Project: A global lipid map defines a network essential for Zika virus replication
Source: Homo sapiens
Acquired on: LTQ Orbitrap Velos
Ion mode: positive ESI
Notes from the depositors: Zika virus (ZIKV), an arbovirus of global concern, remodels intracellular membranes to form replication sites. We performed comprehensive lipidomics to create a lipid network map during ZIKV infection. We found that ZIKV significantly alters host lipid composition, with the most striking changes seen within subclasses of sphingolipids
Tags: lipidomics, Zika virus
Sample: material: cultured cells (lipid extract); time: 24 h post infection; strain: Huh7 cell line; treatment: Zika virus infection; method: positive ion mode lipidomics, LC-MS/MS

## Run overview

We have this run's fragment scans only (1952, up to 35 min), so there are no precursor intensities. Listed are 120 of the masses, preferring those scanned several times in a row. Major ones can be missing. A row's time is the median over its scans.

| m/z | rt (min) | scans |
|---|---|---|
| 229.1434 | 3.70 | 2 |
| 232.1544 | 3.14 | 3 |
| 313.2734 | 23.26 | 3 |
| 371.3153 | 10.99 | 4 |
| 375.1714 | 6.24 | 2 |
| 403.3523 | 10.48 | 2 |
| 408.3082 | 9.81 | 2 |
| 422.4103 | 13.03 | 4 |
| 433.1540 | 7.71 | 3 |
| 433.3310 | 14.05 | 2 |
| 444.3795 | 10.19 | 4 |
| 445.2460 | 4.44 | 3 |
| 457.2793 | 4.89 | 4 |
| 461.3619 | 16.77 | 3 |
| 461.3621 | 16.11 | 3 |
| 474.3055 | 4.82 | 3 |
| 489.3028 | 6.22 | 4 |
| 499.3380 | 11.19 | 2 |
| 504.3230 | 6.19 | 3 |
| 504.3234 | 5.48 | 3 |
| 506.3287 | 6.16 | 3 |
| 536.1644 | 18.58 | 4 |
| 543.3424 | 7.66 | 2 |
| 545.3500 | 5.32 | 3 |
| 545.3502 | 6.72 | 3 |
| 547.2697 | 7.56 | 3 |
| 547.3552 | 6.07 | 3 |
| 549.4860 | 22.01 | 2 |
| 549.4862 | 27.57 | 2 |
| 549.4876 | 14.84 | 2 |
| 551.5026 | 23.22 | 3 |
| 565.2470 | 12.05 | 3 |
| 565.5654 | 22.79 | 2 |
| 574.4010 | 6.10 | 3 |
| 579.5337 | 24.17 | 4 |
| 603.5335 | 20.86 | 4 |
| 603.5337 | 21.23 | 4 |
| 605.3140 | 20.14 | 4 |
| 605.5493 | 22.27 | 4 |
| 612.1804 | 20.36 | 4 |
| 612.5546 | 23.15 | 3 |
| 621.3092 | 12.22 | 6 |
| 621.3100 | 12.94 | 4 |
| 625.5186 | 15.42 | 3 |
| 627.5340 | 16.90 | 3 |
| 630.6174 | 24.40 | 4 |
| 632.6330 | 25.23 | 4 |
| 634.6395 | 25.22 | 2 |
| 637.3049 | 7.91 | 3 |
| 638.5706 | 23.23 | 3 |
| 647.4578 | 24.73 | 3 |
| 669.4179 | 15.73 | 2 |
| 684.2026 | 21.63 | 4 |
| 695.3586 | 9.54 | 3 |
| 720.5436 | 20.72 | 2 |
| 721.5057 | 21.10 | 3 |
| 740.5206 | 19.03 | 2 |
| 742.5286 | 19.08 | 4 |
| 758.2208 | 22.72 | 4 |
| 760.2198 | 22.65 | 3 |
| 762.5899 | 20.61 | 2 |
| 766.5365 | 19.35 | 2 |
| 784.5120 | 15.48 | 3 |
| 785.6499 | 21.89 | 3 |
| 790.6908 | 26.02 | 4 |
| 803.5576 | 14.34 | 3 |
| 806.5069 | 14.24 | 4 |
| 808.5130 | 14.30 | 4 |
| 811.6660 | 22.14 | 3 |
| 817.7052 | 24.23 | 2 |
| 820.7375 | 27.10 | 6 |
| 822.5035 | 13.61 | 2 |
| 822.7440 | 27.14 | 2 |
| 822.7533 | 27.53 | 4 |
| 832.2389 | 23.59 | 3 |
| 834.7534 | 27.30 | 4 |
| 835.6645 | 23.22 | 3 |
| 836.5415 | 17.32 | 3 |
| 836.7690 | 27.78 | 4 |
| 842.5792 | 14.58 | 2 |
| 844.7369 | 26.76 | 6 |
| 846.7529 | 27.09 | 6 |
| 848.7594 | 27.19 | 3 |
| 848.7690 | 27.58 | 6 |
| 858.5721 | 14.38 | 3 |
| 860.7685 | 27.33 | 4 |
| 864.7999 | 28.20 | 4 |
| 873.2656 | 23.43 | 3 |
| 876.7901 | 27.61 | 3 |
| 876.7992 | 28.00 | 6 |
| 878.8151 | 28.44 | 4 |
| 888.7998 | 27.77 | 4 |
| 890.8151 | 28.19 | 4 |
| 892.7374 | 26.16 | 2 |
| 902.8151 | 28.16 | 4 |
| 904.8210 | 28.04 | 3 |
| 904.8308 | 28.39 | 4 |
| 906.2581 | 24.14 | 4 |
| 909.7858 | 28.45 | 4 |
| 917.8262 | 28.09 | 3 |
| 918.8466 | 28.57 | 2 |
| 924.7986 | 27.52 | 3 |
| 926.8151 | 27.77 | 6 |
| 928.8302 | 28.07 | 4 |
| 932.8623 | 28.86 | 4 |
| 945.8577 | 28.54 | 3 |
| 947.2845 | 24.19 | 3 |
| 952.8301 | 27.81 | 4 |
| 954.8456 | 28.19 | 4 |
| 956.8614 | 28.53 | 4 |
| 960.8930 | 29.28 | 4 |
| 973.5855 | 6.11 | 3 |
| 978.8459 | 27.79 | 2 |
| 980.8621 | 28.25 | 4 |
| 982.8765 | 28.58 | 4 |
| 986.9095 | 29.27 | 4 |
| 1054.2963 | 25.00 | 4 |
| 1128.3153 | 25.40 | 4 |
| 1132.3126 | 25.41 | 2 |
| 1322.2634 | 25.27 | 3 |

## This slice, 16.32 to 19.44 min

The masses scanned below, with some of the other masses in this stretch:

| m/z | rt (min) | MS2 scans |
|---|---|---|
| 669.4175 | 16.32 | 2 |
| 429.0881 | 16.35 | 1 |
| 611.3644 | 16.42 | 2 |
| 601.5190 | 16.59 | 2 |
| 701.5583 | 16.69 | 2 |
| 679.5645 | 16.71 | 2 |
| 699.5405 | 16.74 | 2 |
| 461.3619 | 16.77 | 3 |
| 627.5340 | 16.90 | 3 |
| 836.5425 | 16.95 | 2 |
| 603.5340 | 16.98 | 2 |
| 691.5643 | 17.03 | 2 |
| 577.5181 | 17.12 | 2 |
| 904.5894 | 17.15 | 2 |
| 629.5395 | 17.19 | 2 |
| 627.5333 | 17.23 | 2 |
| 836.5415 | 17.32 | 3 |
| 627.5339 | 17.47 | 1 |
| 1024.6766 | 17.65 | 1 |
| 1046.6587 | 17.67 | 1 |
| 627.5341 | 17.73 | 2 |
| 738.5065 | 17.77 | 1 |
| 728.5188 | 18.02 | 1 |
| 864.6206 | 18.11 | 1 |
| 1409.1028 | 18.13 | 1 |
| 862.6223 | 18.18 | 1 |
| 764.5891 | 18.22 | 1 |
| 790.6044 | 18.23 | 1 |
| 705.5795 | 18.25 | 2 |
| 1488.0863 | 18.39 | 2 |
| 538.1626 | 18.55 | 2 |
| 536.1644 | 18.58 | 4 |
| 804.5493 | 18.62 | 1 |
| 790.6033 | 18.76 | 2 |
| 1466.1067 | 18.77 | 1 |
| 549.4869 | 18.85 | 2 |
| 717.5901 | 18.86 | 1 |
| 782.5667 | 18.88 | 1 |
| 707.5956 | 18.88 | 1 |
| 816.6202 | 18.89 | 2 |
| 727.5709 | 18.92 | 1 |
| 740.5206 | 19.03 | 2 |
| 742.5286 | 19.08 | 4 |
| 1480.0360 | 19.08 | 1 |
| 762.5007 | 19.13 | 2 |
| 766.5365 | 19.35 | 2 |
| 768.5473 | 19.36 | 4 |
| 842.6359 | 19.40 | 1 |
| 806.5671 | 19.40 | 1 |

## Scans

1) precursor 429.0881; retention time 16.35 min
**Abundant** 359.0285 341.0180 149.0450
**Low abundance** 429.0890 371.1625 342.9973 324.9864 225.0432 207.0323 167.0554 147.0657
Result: Reads as siloxane background ion.

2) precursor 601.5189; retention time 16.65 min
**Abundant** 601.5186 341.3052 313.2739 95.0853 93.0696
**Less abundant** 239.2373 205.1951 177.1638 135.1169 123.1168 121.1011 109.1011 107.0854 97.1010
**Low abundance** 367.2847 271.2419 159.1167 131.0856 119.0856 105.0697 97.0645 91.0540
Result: Tentative composition C39H69O4+.
Assigned peaks:
m/z 601.5186 C39H69O4+ precursor
m/z 367.2847 C22H39O4+
m/z 341.3052 C21H41O3+
m/z 313.2739 C19H37O3+
m/z 271.2419 C20H31+
m/z 239.2373 C16H31O+
m/z 205.1951 C15H25+
m/z 177.1638 C13H21+
m/z 159.1167 C12H15+
m/z 135.1169 C10H15+
m/z 131.0856 C10H11+
m/z 123.1168 C9H15+
m/z 121.1011 C9H13+
m/z 119.0856 C9H11+
m/z 109.1011 C8H13+
m/z 107.0854 C8H11+
m/z 105.0697 C8H9+
m/z 97.1010 C7H13+
m/z 97.0645 C6H9O+
m/z 95.0853 C7H11+
m/z 93.0696 C7H9+
m/z 91.0540 C7H7+

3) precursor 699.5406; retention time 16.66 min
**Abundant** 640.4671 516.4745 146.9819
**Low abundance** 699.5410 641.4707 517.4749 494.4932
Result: Ion C37H77N2NaO6P+, likely [M+Na]+ of C37H77N2O6P; structure open.
Assigned peaks:
m/z 699.5410 C37H77N2NaO6P+ precursor
m/z 640.4671 C34H68NNaO6P+ (C3H9N lost)
m/z 516.4745 C32H63NNaO2+
m/z 494.4932 C32H64NO2+
m/z 146.9819 C2H5NaO4P+

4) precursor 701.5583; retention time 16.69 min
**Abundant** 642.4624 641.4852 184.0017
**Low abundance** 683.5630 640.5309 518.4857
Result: Tentative composition C39H78N2O6P+. This scan alone may not settle the call. Much of the strong signal is not assigned to this ion.

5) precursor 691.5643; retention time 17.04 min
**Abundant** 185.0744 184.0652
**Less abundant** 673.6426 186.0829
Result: Tentative composition C38H78N2O6P+. What was isolated is the M+2 isotope of that ion.

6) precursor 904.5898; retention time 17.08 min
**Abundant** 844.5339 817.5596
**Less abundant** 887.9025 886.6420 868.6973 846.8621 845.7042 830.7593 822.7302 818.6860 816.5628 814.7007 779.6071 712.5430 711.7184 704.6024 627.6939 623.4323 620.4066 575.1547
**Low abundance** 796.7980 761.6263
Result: Tentative composition C47H87NO13P+.

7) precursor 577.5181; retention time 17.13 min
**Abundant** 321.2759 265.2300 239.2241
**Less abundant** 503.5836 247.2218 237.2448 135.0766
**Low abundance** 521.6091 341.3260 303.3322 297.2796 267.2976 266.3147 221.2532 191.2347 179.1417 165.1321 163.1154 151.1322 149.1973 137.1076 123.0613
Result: The ion is C37H69O4+. This scan alone may not settle the call.

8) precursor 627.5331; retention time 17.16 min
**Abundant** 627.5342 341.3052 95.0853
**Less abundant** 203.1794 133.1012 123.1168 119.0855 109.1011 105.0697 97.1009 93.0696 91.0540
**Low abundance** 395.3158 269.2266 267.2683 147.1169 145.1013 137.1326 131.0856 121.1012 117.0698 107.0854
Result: Tentative composition C41H71O4+.
Assigned peaks:
m/z 627.5342 C41H71O4+ precursor
m/z 395.3158 C24H43O4+
m/z 341.3052 C21H41O3+
m/z 269.2266 C20H29+
m/z 267.2683 C18H35O+
m/z 203.1794 C15H23+
m/z 147.1169 C11H15+
m/z 145.1013 C11H13+
m/z 137.1326 C10H17+
m/z 133.1012 C10H13+
m/z 131.0856 C10H11+
m/z 123.1168 C9H15+
m/z 121.1012 C9H13+
m/z 119.0855 C9H11+
m/z 117.0698 C9H9+
m/z 109.1011 C8H13+
m/z 107.0854 C8H11+
m/z 105.0697 C8H9+
m/z 97.1009 C7H13+
m/z 95.0853 C7H11+
m/z 93.0696 C7H9+
m/z 91.0540 C7H7+

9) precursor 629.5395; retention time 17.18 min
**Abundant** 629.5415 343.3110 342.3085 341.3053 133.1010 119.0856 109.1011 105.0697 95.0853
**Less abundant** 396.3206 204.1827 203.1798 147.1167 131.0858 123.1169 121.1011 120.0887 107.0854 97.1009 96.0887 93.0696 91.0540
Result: Low-mass fragments fit 147.1167 C11H15+, 133.1010 C10H13+, 131.0858 C10H11+, 123.1169 C9H15+, 121.1011 C9H13+, 119.0856 C9H11+, 109.1011 C8H13+, 107.0854 C8H11+, 105.0697 C8H9+, 97.1009 C7H13+, 95.0853 C7H11+, 93.0696 C7H9+, 91.0540 C7H7+. Possible markers: 91.0540 (benzyl or tropylium).

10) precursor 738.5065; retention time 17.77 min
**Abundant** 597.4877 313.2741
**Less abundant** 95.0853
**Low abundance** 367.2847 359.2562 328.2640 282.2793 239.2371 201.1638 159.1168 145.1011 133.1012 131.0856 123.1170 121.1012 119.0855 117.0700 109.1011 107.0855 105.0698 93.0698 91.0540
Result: Level 3: PE 36:5 | C41H72NO8P | [M+H]+.
Assigned peaks:
m/z 597.4877 C39H65O4+
m/z 367.2847 C22H39O4+
m/z 328.2640 C22H34NO+
m/z 313.2741 C19H37O3+
m/z 239.2371 C16H31O+
m/z 201.1638 C15H21+
m/z 159.1168 C12H15+
m/z 145.1011 C11H13+
m/z 133.1012 C10H13+
m/z 131.0856 C10H11+
m/z 121.1012 C9H13+
m/z 119.0855 C9H11+
m/z 117.0700 C9H9+
m/z 109.1011 C8H13+
m/z 105.0698 C8H9+
m/z 95.0853 C7H11+
m/z 93.0698 C7H9+
m/z 91.0540 C7H7+

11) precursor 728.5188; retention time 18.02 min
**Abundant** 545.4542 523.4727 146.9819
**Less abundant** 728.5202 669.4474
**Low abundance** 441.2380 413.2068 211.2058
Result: Ion C38H76NNaO8P+, likely [M+Na]+ of C38H76NO8P; structure open.
Assigned peaks:
m/z 728.5202 C38H76NNaO8P+ precursor
m/z 669.4474 C35H67NaO8P+ (C3H9N lost)
m/z 523.4727 C33H63O4+
m/z 146.9819 C2H5NaO4P+

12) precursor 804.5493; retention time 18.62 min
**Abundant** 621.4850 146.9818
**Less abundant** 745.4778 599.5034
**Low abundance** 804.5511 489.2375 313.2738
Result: Ion C44H80NNaO8P+, likely [M+Na]+ of C44H80NO8P; structure open. Class: Glycerophospholipids.
Assigned peaks:
m/z 804.5511 C44H80NNaO8P+ precursor
m/z 745.4778 C41H71NaO8P+ (C3H9N lost)
m/z 489.2375 C25H39NaO6P+
m/z 313.2738 C19H37O3+
m/z 146.9818 C2H5NaO4P+

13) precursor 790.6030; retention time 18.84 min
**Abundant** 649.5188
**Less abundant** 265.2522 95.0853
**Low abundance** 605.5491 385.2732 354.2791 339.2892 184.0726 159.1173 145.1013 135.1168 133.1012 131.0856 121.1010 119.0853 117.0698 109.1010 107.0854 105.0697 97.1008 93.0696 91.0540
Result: Low-mass fragments fit 145.1013 C11H13+, 135.1168 C10H15+, 131.0856 C10H11+, 121.1010 C9H13+, 119.0853 C9H11+, 117.0698 C9H9+, 109.1010 C8H13+, 105.0697 C8H9+, 95.0853 C7H11+, 93.0696 C7H9+, 91.0540 C7H7+.

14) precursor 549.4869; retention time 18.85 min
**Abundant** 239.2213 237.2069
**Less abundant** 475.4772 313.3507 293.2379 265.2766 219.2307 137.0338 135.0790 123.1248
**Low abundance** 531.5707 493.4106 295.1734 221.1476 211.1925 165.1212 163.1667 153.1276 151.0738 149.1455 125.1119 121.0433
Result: The ion is C35H65O4+. This scan alone may not settle the call.

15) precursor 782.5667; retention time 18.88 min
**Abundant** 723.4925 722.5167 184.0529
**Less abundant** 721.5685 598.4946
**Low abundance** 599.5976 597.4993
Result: Tentative composition C44H81NO8P+.

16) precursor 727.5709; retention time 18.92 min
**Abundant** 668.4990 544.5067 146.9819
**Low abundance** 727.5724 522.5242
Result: Ion C39H81N2NaO6P+, likely [M+Na]+ of C39H81N2O6P; structure open.
Assigned peaks:
m/z 727.5724 C39H81N2NaO6P+ precursor
m/z 668.4990 C36H72NNaO6P+ (C3H9N lost)
m/z 522.5242 C34H68NO2+
m/z 146.9819 C2H5NaO4P+

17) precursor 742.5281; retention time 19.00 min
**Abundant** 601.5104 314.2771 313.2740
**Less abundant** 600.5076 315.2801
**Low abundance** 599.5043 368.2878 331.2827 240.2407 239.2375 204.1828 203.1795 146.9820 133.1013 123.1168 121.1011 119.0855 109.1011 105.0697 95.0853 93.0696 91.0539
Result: Tentative composition C41H75NO8P+. Class: Glycerophospholipids. What was isolated is the M+2 isotope of that ion.

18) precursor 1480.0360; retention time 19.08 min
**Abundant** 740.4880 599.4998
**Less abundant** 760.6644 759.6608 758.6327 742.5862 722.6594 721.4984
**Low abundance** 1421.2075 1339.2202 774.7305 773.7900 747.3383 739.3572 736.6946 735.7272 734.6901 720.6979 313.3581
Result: The ion is C82H149N2O16P2+. Another ion of the same compound would help confirm this. Much of the strong signal is not assigned to this ion.

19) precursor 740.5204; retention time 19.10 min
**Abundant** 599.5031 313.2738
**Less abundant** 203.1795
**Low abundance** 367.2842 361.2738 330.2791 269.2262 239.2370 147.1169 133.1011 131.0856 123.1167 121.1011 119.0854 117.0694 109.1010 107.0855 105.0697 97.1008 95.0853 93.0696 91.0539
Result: [M+H]+ of PE 36:4, C41H74NO8P (rule-based lipid annotation). Only the total of carbons and double bonds is known.
Assigned peaks:
m/z 599.5031 C39H67O4+
m/z 367.2842 C22H39O4+
m/z 361.2738 C23H37O3+
m/z 330.2791 C22H36NO+
m/z 313.2738 C19H37O3+
m/z 239.2370 C16H31O+
m/z 203.1795 C15H23+
m/z 133.1011 C10H13+
m/z 123.1167 C9H15+
m/z 119.0854 C9H11+
m/z 109.1010 C8H13+
m/z 105.0697 C8H9+
m/z 95.0853 C7H11+
m/z 91.0539 C7H7+

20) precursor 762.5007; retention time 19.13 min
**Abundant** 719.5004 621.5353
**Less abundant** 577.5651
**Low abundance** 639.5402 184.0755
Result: Ion C41H74NNaO8P+, likely [M+Na]+ of C41H74NO8P; structure open. Class: Glycerophospholipids. This scan alone may not settle the call.
Assigned peaks:
m/z 719.5004 C40H73NaO7P+ (HNCO lost)
m/z 621.5353 C39H74O3P+

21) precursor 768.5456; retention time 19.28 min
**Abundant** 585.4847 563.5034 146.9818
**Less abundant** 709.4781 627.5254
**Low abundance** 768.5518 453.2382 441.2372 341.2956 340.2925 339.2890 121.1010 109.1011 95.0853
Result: Tentative composition C43H77NO8P+. What was isolated is the M+2 isotope of that ion.

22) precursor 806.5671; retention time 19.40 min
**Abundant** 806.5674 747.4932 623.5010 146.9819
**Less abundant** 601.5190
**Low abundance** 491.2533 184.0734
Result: Likely the lipid PC 36:3 (C44H82NO8P, [M+Na]+).
Assigned peaks:
m/z 806.5674 C44H82NNaO8P+ precursor
m/z 747.4932 C41H73NaO8P+ (C3H9N lost)
m/z 146.9819 C2H5NaO4P+

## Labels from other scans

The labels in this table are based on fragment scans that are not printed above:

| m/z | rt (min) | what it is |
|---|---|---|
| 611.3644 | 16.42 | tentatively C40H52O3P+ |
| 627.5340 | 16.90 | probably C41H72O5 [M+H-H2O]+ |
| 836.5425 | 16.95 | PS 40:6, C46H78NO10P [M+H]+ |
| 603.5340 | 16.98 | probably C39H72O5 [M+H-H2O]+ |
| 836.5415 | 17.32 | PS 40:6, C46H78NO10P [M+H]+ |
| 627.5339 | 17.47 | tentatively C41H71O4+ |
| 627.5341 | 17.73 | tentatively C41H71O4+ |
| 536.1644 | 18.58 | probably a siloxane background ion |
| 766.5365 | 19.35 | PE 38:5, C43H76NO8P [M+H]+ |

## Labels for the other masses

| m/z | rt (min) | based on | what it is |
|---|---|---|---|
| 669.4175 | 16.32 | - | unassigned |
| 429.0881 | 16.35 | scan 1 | probably a siloxane background ion |
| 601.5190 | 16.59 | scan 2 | tentatively C39H69O4+ |
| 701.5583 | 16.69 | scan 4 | tentatively C39H78N2O6P+ (the spectrum may be mixed) |
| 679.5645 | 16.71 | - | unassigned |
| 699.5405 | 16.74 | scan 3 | probably C37H77N2O6P [M+Na]+ |
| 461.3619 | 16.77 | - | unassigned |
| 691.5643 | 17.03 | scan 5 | perhaps an isotope peak of C38H78N2O6P+ |
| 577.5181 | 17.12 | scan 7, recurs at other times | probably C37H69O4+ (perhaps background, or a peak's tail) |
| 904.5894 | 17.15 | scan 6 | tentatively C47H87NO13P+ |
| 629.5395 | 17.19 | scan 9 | unassigned |
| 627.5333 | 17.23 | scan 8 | tentatively C41H71O4+ |
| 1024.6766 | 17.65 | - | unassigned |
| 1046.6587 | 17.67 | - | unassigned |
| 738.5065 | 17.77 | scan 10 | PE 36:5, C41H72NO8P [M+H]+ |
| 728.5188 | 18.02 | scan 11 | probably C38H76NO8P [M+Na]+ |
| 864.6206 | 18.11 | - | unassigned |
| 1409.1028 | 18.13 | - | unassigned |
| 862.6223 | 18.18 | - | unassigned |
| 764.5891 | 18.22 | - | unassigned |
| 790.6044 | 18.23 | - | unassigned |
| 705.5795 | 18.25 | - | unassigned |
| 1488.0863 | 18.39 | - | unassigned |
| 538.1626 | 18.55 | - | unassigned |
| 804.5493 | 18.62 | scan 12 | probably C44H80NO8P [M+Na]+ |
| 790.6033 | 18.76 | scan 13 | unassigned |
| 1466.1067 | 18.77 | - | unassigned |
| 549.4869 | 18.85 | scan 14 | probably C35H65O4+ |
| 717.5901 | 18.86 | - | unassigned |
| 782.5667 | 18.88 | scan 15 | tentatively C44H81NO8P+ |
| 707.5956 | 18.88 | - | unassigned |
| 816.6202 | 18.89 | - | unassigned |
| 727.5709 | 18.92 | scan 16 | probably C39H81N2O6P [M+Na]+ |
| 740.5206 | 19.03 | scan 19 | PE 36:4, C41H74NO8P [M+H]+ |
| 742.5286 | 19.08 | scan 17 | perhaps an isotope peak of C41H75NO8P+ |
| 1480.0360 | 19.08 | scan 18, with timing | probably [2M+H]+ of the molecule that gives 740.5206 (PE 36:4) |
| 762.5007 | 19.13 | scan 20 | probably C41H74NO8P [M+Na]+ |
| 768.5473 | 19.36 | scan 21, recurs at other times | perhaps an isotope peak of C43H77NO8P+ (perhaps background, or a peak's tail) |
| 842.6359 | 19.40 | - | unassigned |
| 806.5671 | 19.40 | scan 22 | likely PC 36:3, C44H82NO8P [M+Na]+ |

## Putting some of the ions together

- At 19.03 min, 2 masses probably come from one molecule, PE 36:4 (C41H74NO8P): 740.5206 [M+H]+ and 1480.0360 [2M+H]+.